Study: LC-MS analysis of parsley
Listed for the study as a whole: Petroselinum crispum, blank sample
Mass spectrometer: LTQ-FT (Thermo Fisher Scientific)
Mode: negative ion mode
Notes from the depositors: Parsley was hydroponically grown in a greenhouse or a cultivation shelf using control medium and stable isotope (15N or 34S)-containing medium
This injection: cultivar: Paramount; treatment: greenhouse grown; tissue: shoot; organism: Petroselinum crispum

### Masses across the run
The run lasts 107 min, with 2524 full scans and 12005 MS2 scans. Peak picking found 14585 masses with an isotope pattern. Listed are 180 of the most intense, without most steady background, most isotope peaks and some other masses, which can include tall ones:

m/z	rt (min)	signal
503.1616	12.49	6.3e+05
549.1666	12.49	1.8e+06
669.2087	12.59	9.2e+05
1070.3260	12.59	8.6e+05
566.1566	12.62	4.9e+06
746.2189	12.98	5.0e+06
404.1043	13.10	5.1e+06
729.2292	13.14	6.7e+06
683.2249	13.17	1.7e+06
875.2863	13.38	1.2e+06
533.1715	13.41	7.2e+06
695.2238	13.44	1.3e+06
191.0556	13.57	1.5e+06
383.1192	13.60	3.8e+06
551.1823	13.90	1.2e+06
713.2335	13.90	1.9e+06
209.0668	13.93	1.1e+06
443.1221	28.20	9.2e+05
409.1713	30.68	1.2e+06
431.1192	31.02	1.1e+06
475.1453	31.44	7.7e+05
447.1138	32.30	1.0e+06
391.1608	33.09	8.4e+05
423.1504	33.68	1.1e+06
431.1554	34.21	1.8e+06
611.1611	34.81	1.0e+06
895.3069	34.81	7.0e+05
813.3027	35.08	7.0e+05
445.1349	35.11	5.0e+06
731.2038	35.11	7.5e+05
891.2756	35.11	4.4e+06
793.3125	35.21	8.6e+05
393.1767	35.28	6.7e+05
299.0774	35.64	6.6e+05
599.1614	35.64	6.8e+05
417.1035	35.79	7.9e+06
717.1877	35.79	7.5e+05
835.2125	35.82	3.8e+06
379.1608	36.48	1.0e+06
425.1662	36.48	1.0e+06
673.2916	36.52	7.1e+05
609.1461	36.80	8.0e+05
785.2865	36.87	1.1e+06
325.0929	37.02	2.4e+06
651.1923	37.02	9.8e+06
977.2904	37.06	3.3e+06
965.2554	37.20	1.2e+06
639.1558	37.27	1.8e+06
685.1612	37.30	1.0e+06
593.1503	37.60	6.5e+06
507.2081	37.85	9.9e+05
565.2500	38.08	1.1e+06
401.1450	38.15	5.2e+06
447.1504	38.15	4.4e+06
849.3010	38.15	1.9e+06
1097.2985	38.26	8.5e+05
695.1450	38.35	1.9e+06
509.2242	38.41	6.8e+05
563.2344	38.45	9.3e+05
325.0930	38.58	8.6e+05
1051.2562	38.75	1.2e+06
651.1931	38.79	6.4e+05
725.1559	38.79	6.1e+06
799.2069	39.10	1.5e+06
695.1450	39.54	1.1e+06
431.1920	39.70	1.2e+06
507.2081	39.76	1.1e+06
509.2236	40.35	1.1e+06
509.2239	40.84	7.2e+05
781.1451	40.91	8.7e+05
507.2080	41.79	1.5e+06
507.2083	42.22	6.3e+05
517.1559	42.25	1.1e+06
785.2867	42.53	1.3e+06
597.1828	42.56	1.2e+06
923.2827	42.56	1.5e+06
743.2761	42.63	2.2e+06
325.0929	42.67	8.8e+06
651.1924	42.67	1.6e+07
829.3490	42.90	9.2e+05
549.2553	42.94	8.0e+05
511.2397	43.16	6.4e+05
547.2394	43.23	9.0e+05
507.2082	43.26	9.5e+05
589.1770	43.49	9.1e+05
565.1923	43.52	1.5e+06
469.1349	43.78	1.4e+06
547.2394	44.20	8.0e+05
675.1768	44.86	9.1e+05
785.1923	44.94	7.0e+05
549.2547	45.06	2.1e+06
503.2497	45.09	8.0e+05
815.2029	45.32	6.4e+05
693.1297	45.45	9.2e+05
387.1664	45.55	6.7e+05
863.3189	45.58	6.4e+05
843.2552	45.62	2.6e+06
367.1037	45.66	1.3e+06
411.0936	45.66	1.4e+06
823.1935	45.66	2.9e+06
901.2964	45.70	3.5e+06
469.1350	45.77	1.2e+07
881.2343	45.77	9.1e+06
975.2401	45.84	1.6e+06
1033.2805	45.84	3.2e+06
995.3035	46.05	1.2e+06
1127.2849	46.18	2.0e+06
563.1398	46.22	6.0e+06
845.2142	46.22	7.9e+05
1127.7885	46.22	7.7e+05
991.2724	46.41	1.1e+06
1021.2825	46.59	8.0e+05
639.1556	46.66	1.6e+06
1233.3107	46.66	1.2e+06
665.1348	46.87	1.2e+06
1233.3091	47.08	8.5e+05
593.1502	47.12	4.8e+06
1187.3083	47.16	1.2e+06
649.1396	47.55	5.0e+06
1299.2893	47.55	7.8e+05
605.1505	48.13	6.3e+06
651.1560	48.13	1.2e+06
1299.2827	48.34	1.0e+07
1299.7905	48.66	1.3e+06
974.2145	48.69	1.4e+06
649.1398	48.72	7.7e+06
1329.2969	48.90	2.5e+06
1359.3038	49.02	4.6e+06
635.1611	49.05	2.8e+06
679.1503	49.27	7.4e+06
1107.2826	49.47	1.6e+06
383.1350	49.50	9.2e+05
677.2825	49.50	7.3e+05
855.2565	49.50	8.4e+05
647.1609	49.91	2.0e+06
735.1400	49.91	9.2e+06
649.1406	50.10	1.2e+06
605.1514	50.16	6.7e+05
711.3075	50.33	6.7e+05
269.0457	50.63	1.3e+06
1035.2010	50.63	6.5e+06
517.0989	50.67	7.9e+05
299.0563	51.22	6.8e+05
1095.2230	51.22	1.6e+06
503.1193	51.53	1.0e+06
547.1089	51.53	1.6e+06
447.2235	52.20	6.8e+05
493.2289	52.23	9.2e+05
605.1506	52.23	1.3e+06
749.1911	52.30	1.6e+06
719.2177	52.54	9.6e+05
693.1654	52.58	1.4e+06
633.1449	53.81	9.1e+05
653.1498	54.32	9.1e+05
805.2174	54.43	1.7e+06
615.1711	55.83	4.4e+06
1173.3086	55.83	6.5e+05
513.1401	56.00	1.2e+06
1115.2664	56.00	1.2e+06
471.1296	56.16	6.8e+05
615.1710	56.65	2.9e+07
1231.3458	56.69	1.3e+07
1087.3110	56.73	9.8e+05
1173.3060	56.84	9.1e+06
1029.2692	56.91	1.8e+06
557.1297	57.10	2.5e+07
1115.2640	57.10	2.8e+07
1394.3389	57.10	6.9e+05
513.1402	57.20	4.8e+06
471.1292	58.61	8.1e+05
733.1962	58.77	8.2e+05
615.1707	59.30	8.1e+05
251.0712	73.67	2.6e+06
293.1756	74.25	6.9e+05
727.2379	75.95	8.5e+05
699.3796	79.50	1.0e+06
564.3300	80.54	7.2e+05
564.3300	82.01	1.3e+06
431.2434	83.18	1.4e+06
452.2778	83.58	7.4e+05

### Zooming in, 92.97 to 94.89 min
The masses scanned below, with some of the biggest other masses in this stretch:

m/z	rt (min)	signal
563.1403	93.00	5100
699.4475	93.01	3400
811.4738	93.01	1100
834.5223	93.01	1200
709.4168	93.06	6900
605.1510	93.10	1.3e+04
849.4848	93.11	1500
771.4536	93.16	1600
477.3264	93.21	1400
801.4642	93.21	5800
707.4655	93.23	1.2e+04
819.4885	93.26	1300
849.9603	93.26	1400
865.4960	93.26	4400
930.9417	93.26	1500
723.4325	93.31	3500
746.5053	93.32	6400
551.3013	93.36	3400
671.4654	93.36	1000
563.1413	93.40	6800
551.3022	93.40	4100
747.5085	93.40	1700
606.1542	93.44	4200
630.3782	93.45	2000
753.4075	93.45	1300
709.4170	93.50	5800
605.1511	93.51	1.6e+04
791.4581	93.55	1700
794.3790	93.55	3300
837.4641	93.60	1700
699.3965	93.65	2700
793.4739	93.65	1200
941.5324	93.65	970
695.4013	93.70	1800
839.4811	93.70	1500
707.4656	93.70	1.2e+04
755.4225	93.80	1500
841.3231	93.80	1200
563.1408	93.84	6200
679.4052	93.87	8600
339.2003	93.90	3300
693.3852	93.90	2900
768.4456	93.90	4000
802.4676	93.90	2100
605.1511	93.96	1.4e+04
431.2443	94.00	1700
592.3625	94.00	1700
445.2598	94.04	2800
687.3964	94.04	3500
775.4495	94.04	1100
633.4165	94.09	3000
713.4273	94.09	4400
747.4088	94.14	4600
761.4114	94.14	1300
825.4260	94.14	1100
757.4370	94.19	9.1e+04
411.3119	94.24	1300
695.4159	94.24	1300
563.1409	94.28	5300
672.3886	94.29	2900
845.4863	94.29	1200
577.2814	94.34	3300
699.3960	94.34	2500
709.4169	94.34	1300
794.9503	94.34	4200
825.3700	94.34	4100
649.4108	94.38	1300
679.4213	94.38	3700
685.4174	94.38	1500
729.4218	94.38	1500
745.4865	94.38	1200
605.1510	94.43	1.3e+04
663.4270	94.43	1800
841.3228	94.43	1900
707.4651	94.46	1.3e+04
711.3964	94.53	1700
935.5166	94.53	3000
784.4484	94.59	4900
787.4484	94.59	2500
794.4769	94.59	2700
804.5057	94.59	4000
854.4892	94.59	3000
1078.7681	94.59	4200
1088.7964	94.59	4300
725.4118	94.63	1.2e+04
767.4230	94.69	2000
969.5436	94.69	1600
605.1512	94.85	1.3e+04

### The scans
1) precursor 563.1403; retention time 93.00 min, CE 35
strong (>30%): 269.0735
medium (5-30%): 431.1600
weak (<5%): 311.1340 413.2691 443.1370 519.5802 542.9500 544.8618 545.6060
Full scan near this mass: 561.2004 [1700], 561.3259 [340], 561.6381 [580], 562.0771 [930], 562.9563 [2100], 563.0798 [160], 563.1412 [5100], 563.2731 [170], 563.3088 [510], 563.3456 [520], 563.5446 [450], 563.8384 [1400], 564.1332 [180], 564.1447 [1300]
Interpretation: Composition C26H27O14-; not identified further. A better scan would help confirm this. Some main peaks are unassigned, so the spectrum may be mixed. The spectrum may be mixed.

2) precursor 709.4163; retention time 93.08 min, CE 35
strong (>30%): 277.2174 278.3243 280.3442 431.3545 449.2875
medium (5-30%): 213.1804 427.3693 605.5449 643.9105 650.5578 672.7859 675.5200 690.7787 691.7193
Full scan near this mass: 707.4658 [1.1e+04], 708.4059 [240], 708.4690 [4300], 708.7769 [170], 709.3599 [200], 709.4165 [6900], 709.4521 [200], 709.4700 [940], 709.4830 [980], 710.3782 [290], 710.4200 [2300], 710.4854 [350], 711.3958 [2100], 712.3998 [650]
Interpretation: Ion formula probably C38H61O12-.

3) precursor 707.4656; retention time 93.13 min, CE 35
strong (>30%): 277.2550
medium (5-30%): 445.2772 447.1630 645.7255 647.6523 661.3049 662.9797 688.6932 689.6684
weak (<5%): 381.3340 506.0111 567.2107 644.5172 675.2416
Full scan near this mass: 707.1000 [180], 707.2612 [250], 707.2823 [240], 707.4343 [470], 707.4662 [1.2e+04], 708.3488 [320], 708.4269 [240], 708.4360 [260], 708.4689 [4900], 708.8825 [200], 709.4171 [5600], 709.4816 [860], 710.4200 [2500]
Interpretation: Likely formula C40H69O8P ([M-H]-, ion C40H68O8P-). A better scan would help confirm this.
Fragment ions:
277.2550 C19H33O-
Chance of each structure for C40H69O8P [M-H]-:
CCC=CCC=CCC=CCCCCCCCC(=O)OC(COC(=O)CCCCCCCC=CCC=CCCCC)COP(=O)(O)OCC 9%
CCC=CCC=CCC=CCCCCCCCC(=O)OC(COC(=O)CCCCCCCC=CCC=CCCCCC)COP(=O)(O)OC 4%
something else 87%

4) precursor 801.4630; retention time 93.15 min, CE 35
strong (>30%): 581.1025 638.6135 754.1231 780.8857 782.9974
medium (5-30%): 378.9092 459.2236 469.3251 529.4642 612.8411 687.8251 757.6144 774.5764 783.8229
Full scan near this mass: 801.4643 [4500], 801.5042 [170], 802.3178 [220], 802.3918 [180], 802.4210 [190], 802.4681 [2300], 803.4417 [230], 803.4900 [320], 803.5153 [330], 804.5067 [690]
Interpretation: Ion formula probably C41H69O15-. A better scan would help confirm this. Some main peaks are unassigned, so the spectrum may be mixed.

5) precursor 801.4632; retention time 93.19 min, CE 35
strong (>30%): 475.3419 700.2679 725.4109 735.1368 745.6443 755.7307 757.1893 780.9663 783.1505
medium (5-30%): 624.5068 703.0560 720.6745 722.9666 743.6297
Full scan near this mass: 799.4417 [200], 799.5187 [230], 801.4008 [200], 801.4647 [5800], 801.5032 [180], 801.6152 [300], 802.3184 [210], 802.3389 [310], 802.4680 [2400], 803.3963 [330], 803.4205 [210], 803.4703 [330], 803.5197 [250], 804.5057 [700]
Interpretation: Ion formula probably C41H69O15-. Some main peaks are unassigned, so the spectrum may be mixed.

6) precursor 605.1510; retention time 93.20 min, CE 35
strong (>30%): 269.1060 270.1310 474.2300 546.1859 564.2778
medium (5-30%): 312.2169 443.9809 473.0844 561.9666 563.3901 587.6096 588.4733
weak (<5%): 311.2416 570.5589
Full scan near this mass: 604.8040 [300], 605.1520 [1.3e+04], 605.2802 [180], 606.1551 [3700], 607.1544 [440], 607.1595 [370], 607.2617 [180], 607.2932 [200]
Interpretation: Ion formula probably C28H29O15-. A better scan would help confirm this. Some main peaks are unassigned, so the spectrum may be mixed.

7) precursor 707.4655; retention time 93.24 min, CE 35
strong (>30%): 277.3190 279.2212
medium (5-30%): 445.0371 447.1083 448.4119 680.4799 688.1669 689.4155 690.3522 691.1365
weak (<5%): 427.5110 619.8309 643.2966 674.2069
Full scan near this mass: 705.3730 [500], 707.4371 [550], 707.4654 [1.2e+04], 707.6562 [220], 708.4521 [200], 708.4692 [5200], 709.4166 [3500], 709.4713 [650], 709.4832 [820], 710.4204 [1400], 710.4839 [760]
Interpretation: Ion formula probably C40H68O8P-. A better scan would help confirm this. Some main peaks are unassigned, so the spectrum may be mixed.

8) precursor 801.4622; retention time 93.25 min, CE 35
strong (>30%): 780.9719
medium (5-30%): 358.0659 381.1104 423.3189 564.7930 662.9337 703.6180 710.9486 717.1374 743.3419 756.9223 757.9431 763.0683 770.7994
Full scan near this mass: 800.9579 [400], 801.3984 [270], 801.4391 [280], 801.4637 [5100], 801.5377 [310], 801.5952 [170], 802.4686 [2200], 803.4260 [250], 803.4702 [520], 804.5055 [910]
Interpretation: Ion formula probably C41H69O15-. A better scan would help confirm this. Some main peaks are unassigned, so the spectrum may be mixed.

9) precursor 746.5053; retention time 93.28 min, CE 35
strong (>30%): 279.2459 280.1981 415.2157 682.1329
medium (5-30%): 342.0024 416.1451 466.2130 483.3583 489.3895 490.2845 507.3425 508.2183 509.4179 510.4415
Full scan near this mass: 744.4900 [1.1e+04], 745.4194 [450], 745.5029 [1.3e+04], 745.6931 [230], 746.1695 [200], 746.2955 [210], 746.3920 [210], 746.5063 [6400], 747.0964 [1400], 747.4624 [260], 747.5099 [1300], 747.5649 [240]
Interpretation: Ion formula probably C40H74O10P-. The selected precursor is its M+1 isotope peak.

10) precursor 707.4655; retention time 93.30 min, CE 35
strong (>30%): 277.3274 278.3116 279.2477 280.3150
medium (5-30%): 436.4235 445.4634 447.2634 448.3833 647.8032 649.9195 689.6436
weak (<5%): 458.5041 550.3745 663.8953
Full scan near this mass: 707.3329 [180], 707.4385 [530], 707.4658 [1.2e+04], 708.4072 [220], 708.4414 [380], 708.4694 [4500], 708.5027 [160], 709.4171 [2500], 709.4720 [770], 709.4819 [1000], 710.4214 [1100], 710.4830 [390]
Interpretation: Ion formula probably C40H68O8P-. A better scan would help confirm this.

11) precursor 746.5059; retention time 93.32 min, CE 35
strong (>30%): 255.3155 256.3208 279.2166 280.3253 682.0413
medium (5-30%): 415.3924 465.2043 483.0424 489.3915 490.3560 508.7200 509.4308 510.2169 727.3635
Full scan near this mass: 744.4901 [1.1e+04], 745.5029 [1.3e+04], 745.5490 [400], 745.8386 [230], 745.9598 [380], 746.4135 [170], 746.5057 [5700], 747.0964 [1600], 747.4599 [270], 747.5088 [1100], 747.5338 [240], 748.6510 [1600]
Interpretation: Ion formula probably C40H74O10P-. The selected precursor is its M+1 isotope peak.

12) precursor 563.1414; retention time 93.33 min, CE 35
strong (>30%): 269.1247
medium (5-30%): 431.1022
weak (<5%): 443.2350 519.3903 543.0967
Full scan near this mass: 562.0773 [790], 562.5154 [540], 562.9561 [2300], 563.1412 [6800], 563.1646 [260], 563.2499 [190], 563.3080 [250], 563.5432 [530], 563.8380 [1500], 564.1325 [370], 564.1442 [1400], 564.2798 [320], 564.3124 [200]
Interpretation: Composition C26H27O14-; not identified further. A better scan would help confirm this.

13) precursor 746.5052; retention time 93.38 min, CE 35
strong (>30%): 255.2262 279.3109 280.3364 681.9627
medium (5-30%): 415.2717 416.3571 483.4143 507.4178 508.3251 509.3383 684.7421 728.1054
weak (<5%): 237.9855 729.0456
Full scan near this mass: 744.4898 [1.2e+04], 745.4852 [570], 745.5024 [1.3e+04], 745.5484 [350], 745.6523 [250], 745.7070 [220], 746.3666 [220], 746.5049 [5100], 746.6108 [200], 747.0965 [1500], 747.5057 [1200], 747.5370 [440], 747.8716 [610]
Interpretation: Ion formula probably C40H74O10P-. The selected precursor is its M+1 isotope peak.

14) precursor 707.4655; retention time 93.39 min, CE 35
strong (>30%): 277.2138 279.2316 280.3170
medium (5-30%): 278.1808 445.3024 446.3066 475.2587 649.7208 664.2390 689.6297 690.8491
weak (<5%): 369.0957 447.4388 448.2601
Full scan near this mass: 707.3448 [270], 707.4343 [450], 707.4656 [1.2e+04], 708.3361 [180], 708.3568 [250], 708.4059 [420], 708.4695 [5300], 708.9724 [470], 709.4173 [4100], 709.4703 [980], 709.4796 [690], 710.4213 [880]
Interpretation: Composition C40H68O8P-; not identified further. Some main peaks are unassigned, so the spectrum may be mixed.

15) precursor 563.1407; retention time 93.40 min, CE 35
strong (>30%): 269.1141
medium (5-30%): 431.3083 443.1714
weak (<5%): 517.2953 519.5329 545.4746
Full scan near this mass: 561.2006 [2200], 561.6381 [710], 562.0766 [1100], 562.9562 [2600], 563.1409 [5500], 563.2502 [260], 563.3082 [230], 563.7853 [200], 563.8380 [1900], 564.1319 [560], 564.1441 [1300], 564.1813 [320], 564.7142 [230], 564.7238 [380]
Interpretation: Composition C26H27O14-; not identified further. A better scan would help confirm this. Some main peaks are unassigned, so the spectrum may be mixed.

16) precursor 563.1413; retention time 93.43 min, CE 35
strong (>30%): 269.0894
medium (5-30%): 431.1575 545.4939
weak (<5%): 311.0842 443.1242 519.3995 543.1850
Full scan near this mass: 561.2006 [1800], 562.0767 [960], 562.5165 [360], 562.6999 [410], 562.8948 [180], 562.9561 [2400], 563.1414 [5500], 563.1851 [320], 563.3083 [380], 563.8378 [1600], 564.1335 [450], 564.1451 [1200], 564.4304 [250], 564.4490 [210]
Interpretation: Composition C26H27O14-; not identified further. A better scan would help confirm this. The spectrum may be mixed.

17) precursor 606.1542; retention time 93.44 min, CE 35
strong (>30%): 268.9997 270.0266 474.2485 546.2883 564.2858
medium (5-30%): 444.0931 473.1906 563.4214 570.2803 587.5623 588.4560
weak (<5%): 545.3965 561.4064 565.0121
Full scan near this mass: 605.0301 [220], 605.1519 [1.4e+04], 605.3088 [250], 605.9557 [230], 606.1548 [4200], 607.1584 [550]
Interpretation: Ion formula probably C28H29O15-. The selected precursor is its M+1 isotope peak.

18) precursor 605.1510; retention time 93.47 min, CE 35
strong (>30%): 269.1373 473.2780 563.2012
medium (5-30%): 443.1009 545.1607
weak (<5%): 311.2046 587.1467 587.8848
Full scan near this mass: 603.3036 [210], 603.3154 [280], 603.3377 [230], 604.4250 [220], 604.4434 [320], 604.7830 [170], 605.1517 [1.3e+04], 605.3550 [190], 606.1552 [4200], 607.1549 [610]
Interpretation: Composition C28H29O15-; not identified further. A better scan would help confirm this. Some main peaks are unassigned, so the spectrum may be mixed.

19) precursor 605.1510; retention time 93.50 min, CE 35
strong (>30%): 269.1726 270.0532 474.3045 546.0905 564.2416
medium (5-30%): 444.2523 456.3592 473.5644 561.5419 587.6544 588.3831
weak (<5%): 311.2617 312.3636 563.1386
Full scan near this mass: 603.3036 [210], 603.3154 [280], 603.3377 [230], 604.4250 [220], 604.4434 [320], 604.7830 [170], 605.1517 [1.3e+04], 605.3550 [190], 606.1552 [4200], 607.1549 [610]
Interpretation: Ion formula probably C28H29O15-. Some main peaks are unassigned, so the spectrum may be mixed.

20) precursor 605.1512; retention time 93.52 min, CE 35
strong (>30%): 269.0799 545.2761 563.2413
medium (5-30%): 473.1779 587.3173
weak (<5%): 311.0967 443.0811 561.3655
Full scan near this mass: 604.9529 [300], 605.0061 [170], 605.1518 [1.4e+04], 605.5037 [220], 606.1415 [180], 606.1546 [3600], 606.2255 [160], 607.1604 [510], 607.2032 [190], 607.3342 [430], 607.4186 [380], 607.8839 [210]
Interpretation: Composition C28H29O15-; not identified further. A better scan would help confirm this.

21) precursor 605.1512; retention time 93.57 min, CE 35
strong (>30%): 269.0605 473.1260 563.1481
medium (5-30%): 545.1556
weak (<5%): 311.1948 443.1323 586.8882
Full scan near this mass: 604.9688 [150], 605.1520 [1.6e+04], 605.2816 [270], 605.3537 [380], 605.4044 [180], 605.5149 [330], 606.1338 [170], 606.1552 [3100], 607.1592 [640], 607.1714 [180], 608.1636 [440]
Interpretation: Composition C28H29O15-; not identified further. A better scan would help confirm this.
Fragment ions:
473.1260 C27H21O8-

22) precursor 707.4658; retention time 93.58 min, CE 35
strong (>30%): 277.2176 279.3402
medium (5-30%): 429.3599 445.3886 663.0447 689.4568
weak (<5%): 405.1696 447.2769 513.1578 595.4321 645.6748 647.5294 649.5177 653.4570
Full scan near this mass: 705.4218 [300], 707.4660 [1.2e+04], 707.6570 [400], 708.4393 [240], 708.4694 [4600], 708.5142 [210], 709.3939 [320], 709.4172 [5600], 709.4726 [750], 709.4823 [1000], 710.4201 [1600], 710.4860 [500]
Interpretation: Ion formula probably C40H68O8P-. Some main peaks are unassigned, so the spectrum may be mixed.

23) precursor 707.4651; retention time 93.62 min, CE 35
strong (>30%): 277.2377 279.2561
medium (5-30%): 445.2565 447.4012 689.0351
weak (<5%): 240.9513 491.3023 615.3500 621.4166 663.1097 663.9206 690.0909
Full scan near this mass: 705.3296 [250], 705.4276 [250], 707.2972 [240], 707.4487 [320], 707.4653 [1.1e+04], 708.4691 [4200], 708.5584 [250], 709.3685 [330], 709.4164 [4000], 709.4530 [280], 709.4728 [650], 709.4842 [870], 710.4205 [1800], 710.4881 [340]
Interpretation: Ion formula probably C38H69NaO8P-. Another ion of the same compound would help confirm this. Some main peaks are unassigned, so the spectrum may be mixed.

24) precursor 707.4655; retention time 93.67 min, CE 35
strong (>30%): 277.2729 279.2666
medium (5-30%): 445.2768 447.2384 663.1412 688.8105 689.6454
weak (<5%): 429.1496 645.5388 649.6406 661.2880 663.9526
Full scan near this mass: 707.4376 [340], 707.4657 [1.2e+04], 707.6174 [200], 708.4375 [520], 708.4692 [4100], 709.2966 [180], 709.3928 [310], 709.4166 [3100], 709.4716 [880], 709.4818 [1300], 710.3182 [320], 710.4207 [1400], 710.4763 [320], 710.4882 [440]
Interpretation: Tentatively CCCCCC=CCC=CCCCCCCCC(=O)OC(COC(=O)CCCCCCCCCCCCCCC)COP(=O)(O)OC or a related isomer (C38H71O8P, [M+Na-2H]-). Another ion of the same compound would help confirm this.
Fragment ions:
279.2666 C17H36NaO-

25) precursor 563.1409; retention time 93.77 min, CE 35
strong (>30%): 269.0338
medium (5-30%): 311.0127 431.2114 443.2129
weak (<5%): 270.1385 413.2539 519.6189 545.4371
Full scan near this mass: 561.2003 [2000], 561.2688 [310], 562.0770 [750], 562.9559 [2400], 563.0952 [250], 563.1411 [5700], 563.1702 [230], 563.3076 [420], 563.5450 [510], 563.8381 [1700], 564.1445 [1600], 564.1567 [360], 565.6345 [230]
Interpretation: Ion formula probably C26H27O14-. Some main peaks are unassigned, so the spectrum may be mixed. The spectrum may be mixed.

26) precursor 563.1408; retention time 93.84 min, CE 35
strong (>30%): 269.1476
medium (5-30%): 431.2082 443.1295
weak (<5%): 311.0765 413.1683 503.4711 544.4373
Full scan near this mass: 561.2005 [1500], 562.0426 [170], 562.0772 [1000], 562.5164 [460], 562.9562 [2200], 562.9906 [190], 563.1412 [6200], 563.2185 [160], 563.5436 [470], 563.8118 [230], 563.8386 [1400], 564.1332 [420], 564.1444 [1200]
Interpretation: Ion formula probably C26H27O14-. A better scan would help confirm this. Some main peaks are unassigned, so the spectrum may be mixed.

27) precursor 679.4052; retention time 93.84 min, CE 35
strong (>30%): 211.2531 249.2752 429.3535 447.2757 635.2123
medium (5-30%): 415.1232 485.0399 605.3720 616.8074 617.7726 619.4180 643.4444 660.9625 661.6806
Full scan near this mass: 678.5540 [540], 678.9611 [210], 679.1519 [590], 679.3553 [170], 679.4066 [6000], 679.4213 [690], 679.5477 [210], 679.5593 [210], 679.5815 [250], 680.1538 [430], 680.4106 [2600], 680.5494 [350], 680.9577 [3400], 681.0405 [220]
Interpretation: Ion formula probably C37H59O11-. Some main peaks are unassigned, so the spectrum may be mixed.

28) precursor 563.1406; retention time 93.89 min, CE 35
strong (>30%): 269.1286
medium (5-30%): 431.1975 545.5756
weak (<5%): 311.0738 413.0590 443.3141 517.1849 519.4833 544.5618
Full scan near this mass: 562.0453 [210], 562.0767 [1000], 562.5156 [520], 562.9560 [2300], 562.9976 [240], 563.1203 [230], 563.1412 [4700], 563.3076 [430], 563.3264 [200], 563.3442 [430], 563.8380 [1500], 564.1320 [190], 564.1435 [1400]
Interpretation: Ion formula probably C26H27O14-. A better scan would help confirm this. Some main peaks are unassigned, so the spectrum may be mixed. The spectrum may be mixed.

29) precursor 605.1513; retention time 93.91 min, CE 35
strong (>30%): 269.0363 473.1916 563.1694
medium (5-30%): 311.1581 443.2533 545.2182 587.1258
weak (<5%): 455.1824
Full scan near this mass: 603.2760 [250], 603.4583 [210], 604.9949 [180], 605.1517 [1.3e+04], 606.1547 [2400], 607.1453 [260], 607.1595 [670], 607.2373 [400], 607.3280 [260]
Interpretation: Ion formula probably C28H29O15-. A better scan would help confirm this. Some main peaks are unassigned, so the spectrum may be mixed.

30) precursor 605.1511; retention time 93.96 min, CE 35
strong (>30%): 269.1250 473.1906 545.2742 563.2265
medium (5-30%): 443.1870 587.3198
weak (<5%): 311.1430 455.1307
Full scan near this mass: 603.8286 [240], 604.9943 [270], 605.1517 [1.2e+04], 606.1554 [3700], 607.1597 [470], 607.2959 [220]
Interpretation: Ion formula probably C28H29O15-. A better scan would help confirm this. Some main peaks are unassigned, so the spectrum may be mixed.

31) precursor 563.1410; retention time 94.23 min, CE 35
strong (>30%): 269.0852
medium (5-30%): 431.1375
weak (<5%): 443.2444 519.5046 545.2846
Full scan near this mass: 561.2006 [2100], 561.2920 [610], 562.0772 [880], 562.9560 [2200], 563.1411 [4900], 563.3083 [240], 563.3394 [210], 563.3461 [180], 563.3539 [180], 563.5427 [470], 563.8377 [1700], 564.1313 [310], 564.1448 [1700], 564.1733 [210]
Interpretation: Composition C26H27O14-; not identified further. A better scan would help confirm this. The spectrum may be mixed.

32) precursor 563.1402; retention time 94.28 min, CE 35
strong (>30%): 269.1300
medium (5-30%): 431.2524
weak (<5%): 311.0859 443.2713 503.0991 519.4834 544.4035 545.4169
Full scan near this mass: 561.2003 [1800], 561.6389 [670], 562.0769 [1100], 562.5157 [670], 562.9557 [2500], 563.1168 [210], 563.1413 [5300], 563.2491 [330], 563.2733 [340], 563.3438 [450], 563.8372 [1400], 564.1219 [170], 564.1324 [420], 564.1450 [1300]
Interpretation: Composition C26H27O14-; not identified further. A better scan would help confirm this. Some main peaks are unassigned, so the spectrum may be mixed. The spectrum may be mixed.

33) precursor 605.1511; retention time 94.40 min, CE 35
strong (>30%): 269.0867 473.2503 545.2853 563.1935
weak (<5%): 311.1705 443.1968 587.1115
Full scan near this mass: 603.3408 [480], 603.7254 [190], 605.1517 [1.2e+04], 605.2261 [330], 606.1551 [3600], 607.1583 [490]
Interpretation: Ion formula probably C28H29O15-. A better scan would help confirm this. Some main peaks are unassigned, so the spectrum may be mixed.

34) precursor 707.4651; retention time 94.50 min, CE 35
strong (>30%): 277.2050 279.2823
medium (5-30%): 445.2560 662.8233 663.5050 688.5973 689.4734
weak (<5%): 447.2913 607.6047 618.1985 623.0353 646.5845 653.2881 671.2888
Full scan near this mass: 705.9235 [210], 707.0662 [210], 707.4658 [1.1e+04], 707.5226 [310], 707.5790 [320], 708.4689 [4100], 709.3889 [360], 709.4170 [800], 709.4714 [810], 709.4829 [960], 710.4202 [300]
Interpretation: Ion formula probably C40H68O8P-. A better scan would help confirm this. Some main peaks are unassigned, so the spectrum may be mixed.

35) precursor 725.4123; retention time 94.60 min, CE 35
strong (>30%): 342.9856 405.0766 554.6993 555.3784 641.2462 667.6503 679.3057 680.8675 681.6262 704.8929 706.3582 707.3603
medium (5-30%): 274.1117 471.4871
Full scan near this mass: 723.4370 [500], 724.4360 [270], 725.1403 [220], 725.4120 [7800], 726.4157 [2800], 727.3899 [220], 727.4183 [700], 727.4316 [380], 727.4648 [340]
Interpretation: Ion formula probably C38H61O13-. A better scan would help confirm this. Some main peaks are unassigned, so the spectrum may be mixed.

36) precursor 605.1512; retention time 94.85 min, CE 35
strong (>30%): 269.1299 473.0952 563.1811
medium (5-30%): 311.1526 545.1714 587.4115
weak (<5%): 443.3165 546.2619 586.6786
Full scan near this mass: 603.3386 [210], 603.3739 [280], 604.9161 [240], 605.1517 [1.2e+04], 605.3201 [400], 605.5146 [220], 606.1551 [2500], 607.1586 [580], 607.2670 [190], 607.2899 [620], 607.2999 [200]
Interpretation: Ion formula probably C28H29O15-. A better scan would help confirm this. Some main peaks are unassigned, so the spectrum may be mixed.

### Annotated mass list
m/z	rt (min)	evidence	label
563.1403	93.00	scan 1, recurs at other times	probably C26H27O14- (the spectrum may be mixed) (perhaps background, or a peak's tail)
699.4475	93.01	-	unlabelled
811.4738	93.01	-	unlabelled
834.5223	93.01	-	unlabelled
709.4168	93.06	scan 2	tentatively C38H61O12-
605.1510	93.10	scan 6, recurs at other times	tentatively C28H29O15- (the spectrum may be mixed) (perhaps background, or a peak's tail)
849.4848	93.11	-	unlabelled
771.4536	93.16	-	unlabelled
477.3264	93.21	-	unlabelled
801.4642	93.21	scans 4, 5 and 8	tentatively C41H69O15- (the spectrum may be mixed)
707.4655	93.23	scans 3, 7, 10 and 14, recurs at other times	probably C40H69O8P [M-H]- (perhaps background, or a peak's tail)
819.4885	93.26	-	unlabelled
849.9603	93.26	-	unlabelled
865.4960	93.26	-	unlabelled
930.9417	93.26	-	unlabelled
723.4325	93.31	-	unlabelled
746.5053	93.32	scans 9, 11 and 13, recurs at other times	perhaps an isotope peak of C40H74O10P- (perhaps background, or a peak's tail)
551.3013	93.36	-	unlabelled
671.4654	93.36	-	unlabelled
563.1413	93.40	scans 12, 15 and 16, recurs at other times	probably C26H27O14- (perhaps background, or a peak's tail)
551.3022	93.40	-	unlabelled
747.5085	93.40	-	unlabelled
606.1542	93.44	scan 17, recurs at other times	perhaps an isotope peak of C28H29O15- (perhaps background, or a peak's tail)
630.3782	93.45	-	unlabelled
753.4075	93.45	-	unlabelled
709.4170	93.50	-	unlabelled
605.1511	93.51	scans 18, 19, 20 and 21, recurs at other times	probably C28H29O15- (the spectrum may be mixed) (perhaps background, or a peak's tail)
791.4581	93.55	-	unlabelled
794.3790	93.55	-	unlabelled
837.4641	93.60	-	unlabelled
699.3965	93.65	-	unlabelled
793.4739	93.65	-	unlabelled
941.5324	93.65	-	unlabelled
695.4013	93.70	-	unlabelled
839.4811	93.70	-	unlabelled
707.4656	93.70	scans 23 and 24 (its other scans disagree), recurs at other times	tentatively CCCCCC=CCC=CCCCCCCCC(=O)OC(COC(=O)CCCCCCCCCCCCCCC)COP(=O)(O)OC or an isomer, C38H71O8P [M+Na-2H]- (perhaps background, or a peak's tail)
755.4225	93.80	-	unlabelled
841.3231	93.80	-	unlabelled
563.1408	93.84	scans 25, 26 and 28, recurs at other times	tentatively C26H27O14- (the spectrum may be mixed) (perhaps background, or a peak's tail)
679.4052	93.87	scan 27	tentatively C37H59O11- (the spectrum may be mixed)
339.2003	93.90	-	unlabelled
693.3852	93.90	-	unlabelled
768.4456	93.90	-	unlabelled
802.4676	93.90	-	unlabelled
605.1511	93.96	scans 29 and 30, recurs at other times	tentatively C28H29O15- (the spectrum may be mixed) (perhaps background, or a peak's tail)
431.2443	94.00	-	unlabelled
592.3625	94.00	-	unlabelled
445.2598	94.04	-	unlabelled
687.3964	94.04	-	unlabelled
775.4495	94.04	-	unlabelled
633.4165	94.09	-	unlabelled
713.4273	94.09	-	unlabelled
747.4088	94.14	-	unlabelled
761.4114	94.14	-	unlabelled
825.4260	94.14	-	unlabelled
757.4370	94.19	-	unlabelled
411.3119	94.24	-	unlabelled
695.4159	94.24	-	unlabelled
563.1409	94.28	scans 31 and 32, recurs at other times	probably C26H27O14- (the spectrum may be mixed) (perhaps background, or a peak's tail)
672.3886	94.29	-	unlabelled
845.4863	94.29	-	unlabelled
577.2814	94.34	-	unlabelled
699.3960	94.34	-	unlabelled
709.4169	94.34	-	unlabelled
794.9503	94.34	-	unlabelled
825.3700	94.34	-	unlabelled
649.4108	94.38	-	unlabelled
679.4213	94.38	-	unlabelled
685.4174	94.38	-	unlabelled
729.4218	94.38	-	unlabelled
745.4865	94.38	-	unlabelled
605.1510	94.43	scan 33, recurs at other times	tentatively C28H29O15- (the spectrum may be mixed) (perhaps background, or a peak's tail)
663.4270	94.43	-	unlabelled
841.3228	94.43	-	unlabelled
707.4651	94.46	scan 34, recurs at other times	tentatively C40H68O8P- (the spectrum may be mixed) (perhaps background, or a peak's tail)
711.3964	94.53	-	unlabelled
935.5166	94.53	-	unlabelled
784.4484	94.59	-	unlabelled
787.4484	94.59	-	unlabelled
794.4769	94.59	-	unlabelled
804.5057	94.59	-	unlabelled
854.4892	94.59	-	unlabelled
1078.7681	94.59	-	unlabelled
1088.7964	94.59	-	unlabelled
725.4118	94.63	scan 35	tentatively C38H61O13- (the spectrum may be mixed)
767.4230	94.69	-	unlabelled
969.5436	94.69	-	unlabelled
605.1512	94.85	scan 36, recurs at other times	tentatively C28H29O15- (the spectrum may be mixed) (perhaps background, or a peak's tail)